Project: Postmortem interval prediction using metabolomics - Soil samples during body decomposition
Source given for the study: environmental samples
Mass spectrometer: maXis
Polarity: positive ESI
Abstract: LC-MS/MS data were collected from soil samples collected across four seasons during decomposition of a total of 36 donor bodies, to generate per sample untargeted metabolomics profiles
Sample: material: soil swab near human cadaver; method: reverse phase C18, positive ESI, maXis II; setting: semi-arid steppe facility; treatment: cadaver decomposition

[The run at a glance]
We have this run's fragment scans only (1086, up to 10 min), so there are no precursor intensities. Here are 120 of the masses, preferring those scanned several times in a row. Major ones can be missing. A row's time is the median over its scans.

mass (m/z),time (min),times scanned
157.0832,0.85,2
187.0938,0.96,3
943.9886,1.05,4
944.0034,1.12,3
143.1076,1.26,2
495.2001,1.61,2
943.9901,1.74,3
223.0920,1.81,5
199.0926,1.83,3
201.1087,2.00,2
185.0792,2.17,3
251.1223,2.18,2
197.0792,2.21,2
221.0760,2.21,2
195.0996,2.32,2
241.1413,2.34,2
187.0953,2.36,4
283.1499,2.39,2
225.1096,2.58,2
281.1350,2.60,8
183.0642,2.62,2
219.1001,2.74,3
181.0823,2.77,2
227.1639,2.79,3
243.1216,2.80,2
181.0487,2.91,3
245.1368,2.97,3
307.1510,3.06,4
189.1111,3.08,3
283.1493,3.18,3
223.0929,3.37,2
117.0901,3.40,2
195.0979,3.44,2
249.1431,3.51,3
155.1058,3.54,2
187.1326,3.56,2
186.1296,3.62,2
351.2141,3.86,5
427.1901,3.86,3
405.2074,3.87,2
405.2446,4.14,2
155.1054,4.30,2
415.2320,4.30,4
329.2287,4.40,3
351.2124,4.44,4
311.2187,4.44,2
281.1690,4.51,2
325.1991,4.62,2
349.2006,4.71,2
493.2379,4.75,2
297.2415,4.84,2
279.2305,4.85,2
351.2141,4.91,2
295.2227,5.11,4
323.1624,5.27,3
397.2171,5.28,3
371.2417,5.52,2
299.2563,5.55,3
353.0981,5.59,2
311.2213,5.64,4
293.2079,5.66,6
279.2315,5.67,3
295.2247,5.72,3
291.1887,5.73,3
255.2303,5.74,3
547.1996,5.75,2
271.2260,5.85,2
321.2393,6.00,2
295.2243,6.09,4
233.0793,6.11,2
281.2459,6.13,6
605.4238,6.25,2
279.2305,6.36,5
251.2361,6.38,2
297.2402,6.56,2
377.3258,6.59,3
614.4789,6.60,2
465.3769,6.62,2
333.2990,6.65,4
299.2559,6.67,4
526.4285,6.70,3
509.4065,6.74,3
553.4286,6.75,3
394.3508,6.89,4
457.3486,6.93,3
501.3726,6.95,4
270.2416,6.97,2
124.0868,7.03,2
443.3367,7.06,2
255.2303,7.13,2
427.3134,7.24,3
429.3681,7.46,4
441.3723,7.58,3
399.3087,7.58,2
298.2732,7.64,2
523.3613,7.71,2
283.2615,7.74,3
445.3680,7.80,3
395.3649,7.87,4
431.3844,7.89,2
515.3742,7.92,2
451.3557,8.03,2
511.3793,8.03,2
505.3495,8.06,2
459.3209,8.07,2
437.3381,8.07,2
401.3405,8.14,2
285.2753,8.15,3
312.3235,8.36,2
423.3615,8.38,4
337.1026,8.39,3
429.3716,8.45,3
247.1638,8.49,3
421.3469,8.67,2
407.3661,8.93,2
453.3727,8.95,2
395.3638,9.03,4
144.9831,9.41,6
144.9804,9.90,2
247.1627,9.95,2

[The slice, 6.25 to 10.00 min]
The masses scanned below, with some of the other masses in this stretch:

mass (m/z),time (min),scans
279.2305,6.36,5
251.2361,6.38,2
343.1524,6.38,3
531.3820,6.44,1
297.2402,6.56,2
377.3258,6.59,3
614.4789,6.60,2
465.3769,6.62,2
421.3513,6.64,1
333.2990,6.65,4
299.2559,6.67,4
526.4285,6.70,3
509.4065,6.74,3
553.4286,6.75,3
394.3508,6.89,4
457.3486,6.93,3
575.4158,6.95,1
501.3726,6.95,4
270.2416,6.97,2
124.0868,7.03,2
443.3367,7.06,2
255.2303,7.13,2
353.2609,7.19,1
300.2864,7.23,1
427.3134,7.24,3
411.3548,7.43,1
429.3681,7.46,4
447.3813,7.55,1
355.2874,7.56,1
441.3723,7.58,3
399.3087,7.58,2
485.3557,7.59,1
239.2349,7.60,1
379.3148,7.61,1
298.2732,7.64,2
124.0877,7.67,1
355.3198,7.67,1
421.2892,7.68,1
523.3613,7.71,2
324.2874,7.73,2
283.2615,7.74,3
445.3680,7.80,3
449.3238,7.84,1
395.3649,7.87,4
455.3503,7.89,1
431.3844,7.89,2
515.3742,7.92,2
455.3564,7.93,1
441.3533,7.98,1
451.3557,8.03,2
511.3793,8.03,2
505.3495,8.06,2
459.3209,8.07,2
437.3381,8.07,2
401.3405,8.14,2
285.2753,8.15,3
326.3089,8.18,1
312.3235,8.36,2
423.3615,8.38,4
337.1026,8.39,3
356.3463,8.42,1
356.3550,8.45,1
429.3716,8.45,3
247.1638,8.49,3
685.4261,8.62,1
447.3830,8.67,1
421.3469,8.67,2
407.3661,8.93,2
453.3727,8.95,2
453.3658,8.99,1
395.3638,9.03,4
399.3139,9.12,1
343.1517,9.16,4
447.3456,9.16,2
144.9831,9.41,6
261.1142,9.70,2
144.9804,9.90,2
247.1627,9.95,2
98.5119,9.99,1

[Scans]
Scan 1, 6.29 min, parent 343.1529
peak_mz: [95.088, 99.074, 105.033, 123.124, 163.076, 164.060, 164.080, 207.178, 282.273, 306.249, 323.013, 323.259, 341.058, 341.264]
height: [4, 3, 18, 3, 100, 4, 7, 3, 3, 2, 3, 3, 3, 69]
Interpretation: [M+H]+ of C20H22O5; best candidate, uncertain: Di(propylene glycol) dibenzoate, CC(COCC(C)OC(=O)c1ccccc1)OC(=O)c1ccccc1.
Annotated peaks:
m/z 163.076 C10H11O2+
m/z 105.033 C7H5O+
Possible structures for C20H22O5 [M+H]+ (probability):
Di(propylene glycol) dibenzoate, CC(COCC(C)OC(=O)c1ccccc1)OC(=O)c1ccccc1 55%
2-(2-benzoyloxypropoxy)propyl benzoate, CC(COC(=O)c1ccccc1)OCC(C)OC(=O)c1ccccc1 9%
3-(3-benzoyloxypropoxy)propyl benzoate, O=C(OCCCOCCCOC(=O)c1ccccc1)c1ccccc1 5%
none of these 31%

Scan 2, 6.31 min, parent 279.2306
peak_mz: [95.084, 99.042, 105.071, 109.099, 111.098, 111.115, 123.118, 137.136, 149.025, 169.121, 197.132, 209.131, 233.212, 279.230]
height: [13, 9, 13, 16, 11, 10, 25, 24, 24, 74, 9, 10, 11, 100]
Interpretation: Ion formula probably C18H31O2+.

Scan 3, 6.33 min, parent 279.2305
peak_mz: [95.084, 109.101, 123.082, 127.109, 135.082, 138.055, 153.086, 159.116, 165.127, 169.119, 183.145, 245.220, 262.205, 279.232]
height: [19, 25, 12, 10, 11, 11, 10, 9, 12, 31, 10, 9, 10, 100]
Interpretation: Ion formula probably C18H31O2+. A better scan would help confirm this.

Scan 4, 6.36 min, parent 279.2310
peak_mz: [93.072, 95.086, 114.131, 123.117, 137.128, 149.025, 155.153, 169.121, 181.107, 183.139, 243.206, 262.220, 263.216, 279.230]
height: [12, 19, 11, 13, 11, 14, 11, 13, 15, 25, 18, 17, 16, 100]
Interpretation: Ion formula probably C18H31O2+.

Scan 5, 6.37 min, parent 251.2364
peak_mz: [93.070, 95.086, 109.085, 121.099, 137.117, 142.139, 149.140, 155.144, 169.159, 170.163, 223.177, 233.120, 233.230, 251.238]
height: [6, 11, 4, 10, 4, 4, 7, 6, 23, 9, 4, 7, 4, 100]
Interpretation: The ion is C17H31O+.

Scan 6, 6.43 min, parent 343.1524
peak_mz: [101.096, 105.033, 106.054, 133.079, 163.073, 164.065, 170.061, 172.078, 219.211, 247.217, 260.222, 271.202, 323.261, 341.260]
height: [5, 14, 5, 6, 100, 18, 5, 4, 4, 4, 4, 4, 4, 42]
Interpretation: Ion formula probably C20H23O5+. Some main peaks are unassigned, so the spectrum may be mixed.

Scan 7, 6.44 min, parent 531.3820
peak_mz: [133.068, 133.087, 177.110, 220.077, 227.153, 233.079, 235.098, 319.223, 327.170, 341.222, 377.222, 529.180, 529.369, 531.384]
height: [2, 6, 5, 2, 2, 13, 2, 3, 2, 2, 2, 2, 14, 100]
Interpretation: Ion formula probably C27H56NaO8+. This ion alone may not settle the call.

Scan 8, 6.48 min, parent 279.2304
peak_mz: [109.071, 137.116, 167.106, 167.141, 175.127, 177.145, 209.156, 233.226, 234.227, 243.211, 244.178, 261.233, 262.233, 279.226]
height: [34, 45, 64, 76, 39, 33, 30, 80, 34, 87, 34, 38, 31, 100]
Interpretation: Candidate ion formulas, none certain: C18H31O2+ 0.44. Precursor loses 2 H2O to 243.211, CH2O2 to 233.226.

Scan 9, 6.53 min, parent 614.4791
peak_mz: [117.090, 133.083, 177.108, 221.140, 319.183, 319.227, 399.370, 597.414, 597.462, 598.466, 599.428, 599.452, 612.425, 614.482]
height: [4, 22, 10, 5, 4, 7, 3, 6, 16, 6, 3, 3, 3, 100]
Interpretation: Ion formula probably C31H68NO10+. A better scan would help confirm this.

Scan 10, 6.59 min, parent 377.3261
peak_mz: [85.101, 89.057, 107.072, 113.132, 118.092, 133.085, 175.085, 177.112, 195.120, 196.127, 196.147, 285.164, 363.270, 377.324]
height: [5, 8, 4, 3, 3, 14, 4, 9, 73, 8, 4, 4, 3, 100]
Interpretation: The ion is C21H45O5+. A better scan would help confirm this.

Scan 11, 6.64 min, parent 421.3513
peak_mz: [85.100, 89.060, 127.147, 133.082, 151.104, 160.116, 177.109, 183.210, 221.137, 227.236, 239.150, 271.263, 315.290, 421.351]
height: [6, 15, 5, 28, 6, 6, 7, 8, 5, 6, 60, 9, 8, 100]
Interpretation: C23H49O6+; most likely C23H48O6 as [M+H]+. No structure assigned. Likely class: Organooxygen compounds.
Annotated peaks:
m/z 421.351 C23H49O6+ (precursor)
m/z 315.290 C19H39O3+
m/z 271.263 C17H35O2+
m/z 239.150 C10H23O6+
m/z 227.236 C15H31O+
m/z 183.210 C13H27+
m/z 127.147 C9H19+
m/z 85.100 C6H13+
Possible structures for C23H48O6 [M+H]+ (probability):
2-[2-[2-[2-(2-tridecoxyethoxy)ethoxy]ethoxy]ethoxy]ethanol, CCCCCCCCCCCCCOCCOCCOCCOCCOCCO 38%
CCCCCCCC(CCCCC)OCCOCCOCCOCCOCCO 6%
CCCCCCCOCCOCCOCCOCCOCCOCCCCCC 6%
CCCCCCCCC(CCCC)OCCOCCOCCOCCOCCO 4%
none of these 46%

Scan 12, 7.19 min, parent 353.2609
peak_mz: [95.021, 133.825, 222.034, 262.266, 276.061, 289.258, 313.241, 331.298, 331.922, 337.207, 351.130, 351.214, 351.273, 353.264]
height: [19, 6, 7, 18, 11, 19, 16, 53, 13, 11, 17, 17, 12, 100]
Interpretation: Ion formula probably C19H38NaO4+. This ion alone may not settle the call.

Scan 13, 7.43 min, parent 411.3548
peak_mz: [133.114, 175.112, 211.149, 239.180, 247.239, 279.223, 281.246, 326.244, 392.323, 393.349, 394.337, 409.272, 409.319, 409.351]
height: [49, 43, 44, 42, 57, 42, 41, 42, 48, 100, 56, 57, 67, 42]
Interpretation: Not annotated.

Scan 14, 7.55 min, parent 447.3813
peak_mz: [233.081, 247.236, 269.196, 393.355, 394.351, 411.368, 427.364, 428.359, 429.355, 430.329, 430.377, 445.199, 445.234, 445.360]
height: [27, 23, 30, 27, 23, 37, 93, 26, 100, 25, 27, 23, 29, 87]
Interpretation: Ion formula probably C29H51O3+. A better scan would help confirm this. Some main peaks are unassigned, so the spectrum may be mixed.

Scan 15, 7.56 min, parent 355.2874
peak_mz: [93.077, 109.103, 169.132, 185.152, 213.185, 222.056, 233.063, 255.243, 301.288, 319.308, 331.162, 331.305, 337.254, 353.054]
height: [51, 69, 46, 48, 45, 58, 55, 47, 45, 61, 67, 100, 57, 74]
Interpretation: Ion formula probably C21H39O4+. A better scan would help confirm this.

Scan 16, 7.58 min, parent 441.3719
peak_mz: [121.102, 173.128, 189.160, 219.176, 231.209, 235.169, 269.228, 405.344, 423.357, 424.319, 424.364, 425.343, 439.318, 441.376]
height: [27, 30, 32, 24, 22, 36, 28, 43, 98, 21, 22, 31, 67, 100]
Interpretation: Ion formula probably C30H49O2+.

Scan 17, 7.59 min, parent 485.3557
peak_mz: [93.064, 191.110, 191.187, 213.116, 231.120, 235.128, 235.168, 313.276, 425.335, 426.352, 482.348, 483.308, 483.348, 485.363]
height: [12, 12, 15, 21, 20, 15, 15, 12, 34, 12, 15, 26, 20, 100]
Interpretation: Precursor loses C2H4O2 to 425.335.

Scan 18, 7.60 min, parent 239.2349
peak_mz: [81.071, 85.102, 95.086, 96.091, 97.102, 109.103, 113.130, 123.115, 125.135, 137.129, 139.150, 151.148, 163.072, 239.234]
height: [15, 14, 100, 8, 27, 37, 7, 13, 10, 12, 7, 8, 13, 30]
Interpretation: The ion is C16H31O+. A better scan would help confirm this.
Annotated peaks:
m/z 151.148 C11H19+ loss of C5H12O
m/z 139.150 C10H19+
m/z 97.102 C7H13+
m/z 95.086 C7H11+
m/z 85.102 C6H13+
m/z 81.071 C6H9+

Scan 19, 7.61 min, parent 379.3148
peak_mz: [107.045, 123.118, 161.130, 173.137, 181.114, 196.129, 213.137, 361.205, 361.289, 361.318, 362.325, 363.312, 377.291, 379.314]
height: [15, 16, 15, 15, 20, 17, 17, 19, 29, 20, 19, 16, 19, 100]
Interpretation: Ion formula probably C22H44NaO3+. This ion alone may not settle the call. Some main peaks are unassigned, so the spectrum may be mixed.

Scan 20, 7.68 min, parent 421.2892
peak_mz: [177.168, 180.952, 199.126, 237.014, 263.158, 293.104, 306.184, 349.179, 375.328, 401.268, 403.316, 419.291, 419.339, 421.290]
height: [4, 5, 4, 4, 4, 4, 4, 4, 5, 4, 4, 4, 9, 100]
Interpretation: The ion is C23H42NaO5+. This ion alone may not settle the call.

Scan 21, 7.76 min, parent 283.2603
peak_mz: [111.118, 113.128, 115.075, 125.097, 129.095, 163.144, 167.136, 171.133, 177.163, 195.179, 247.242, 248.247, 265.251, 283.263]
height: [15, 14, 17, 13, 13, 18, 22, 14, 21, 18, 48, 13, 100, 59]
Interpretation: The ion is C18H35O2+.
Annotated peaks:
m/z 283.263 C18H35O2+ (precursor)
m/z 265.251 C18H33O+ loss of H2O
m/z 247.242 C18H31+ loss of 2 H2O
m/z 125.097 C8H13O+
m/z 115.075 C6H11O2+
m/z 111.118 C8H15+
Possible structures for C18H34O2 [M+H]+ (probability):
5-tetradecyloxolan-2-one, CCCCCCCCCCCCCCC1CCC(=O)O1 10%
none of these 90%

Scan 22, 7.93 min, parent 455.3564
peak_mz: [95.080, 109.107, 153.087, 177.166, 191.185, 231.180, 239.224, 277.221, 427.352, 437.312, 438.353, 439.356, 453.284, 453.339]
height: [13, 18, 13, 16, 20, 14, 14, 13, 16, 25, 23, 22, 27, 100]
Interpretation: Ion formula probably C30H47O3+. A better scan would help confirm this.

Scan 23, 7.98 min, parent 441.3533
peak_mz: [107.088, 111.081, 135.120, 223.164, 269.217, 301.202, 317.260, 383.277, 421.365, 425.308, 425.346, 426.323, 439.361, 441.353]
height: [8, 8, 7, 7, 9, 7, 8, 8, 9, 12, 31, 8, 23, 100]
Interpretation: Unassigned.

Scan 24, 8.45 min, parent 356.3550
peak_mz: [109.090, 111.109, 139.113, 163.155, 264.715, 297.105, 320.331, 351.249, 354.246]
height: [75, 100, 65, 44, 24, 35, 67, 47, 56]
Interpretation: The ion is C22H46NO2+. A better scan would help confirm this.

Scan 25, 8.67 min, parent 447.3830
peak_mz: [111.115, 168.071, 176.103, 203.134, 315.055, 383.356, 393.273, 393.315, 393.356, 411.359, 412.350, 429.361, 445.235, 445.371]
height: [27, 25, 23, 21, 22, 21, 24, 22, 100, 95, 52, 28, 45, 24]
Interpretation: Ion formula probably C29H51O3+. A better scan would help confirm this. Some main peaks are unassigned, so the spectrum may be mixed.

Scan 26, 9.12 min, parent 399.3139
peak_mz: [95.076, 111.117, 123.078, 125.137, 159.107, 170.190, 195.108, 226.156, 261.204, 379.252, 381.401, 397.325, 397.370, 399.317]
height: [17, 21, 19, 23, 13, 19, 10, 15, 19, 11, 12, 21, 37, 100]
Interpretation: Fragments with one fitting formula: 170.190 C11H24N+, 111.117 C8H15+.

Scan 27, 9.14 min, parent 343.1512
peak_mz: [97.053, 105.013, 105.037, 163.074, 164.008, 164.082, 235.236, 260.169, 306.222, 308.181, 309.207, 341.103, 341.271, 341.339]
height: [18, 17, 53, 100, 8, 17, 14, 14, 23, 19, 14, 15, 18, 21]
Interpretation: [M+H]+ of C20H22O5; best candidate, uncertain: Di(propylene glycol) dibenzoate, CC(COCC(C)OC(=O)c1ccccc1)OC(=O)c1ccccc1. Some main peaks are unassigned, so the spectrum may be mixed.

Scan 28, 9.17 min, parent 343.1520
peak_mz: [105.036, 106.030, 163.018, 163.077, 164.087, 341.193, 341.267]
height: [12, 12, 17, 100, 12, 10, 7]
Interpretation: [M+H]+ of C20H22O5, probably Di(propylene glycol) dibenzoate, CC(COCC(C)OC(=O)c1ccccc1)OC(=O)c1ccccc1.
Annotated peaks:
m/z 163.077 C10H11O2+
Possible structures for C20H22O5 [M+H]+ (probability):
Di(propylene glycol) dibenzoate, CC(COCC(C)OC(=O)c1ccccc1)OC(=O)c1ccccc1 82%
none of these 18%

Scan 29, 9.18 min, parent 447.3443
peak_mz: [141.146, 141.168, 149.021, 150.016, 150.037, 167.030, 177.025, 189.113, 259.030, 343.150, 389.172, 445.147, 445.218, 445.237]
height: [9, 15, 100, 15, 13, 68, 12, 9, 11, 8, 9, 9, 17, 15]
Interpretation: Ion formula probably C28H47O4+. Some main peaks are unassigned, so the spectrum may be mixed.

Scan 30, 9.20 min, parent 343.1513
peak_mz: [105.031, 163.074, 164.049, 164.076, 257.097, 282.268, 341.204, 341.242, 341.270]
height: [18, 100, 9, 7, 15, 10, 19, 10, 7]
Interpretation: [M+H]+ of C20H22O5, probably Di(propylene glycol) dibenzoate, CC(COCC(C)OC(=O)c1ccccc1)OC(=O)c1ccccc1. A better scan would help confirm this.
Annotated peaks:
m/z 257.097 C19H13O+
m/z 163.074 C10H11O2+
Possible structures for C20H22O5 [M+H]+ (probability):
Di(propylene glycol) dibenzoate, CC(COCC(C)OC(=O)c1ccccc1)OC(=O)c1ccccc1 78%
none of these 22%

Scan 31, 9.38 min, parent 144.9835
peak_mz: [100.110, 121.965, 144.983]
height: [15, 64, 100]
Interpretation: The ion is C5H2N2NaS+. A better scan would help confirm this.

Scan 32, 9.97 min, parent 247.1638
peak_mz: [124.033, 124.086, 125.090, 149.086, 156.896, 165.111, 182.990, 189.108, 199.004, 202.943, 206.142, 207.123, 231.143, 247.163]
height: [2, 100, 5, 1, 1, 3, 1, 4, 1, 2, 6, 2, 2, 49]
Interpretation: Ion formula probably C12H19N6+. A better scan would help confirm this.
Annotated peaks:
m/z 206.142 C10H16N5+ loss of C2H3N
m/z 124.086 C6H10N3+

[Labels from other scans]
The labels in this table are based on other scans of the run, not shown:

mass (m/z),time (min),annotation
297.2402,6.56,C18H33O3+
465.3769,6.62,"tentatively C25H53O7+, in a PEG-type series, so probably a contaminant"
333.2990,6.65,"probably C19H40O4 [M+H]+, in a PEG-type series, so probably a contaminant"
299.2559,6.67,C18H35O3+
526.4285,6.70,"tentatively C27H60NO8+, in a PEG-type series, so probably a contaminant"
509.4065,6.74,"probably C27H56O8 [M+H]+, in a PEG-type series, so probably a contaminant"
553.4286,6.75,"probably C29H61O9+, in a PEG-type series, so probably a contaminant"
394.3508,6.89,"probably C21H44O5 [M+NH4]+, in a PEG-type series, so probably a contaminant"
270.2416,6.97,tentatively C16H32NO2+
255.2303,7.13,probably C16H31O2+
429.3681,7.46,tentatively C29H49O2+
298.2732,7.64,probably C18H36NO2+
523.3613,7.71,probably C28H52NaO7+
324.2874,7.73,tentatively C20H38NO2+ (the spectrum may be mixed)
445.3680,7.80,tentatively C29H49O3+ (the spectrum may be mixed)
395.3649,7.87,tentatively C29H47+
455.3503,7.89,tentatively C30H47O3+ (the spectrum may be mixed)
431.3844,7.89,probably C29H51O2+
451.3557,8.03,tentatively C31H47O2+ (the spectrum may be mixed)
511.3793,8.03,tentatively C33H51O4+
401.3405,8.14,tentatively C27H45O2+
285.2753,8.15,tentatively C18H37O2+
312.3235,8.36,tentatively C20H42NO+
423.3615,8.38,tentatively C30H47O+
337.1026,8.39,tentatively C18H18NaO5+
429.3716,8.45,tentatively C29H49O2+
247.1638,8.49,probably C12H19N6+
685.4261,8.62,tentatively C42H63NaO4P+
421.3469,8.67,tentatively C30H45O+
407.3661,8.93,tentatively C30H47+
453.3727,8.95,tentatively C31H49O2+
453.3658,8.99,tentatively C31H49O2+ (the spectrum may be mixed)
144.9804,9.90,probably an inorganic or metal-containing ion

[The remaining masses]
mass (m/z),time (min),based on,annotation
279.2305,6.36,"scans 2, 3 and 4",tentatively C18H31O2+
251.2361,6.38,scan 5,probably C17H31O+
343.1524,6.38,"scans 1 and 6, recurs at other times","tentatively Di(propylene glycol) dibenzoate, C20H22O5 [M+H]+, usually a lab contaminant (perhaps background, or a peak's tail)"
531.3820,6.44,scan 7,tentatively C27H56NaO8+
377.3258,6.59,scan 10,"probably C21H45O5+, in a PEG-type series, so probably a contaminant"
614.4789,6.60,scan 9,"tentatively C31H68NO10+, in a PEG-type series, so probably a contaminant"
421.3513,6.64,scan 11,"probably C23H48O6 [M+H]+, in a PEG-type series, so probably a contaminant"
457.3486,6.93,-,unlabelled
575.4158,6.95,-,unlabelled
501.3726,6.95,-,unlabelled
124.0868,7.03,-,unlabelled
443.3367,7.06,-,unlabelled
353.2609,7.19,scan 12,tentatively C19H38NaO4+
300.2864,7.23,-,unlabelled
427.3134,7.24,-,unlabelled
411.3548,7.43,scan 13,unlabelled
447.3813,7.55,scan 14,tentatively C29H51O3+ (the spectrum may be mixed)
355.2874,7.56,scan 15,tentatively C21H39O4+
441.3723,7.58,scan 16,tentatively C30H49O2+
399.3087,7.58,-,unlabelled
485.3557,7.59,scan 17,unlabelled
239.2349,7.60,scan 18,probably C16H31O+
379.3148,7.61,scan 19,tentatively C22H44NaO3+ (the spectrum may be mixed)
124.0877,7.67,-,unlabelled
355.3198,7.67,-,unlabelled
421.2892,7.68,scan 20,probably C23H42NaO5+
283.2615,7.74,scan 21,C18H35O2+
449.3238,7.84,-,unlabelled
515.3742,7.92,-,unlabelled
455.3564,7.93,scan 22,tentatively C30H47O3+
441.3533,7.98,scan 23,unlabelled
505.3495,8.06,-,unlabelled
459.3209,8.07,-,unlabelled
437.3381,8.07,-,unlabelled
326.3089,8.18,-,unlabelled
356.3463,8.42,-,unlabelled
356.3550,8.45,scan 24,probably C22H46NO2+
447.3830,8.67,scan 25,tentatively C29H51O3+ (the spectrum may be mixed)
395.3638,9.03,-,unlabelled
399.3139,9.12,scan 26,unlabelled
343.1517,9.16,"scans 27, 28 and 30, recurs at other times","likely Di(propylene glycol) dibenzoate, C20H22O5 [M+H]+, usually a lab contaminant (perhaps background, or a peak's tail)"
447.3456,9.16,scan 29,tentatively C28H47O4+ (the spectrum may be mixed)
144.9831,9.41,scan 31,probably C5H2N2NaS+
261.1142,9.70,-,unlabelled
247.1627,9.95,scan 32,tentatively C12H19N6+
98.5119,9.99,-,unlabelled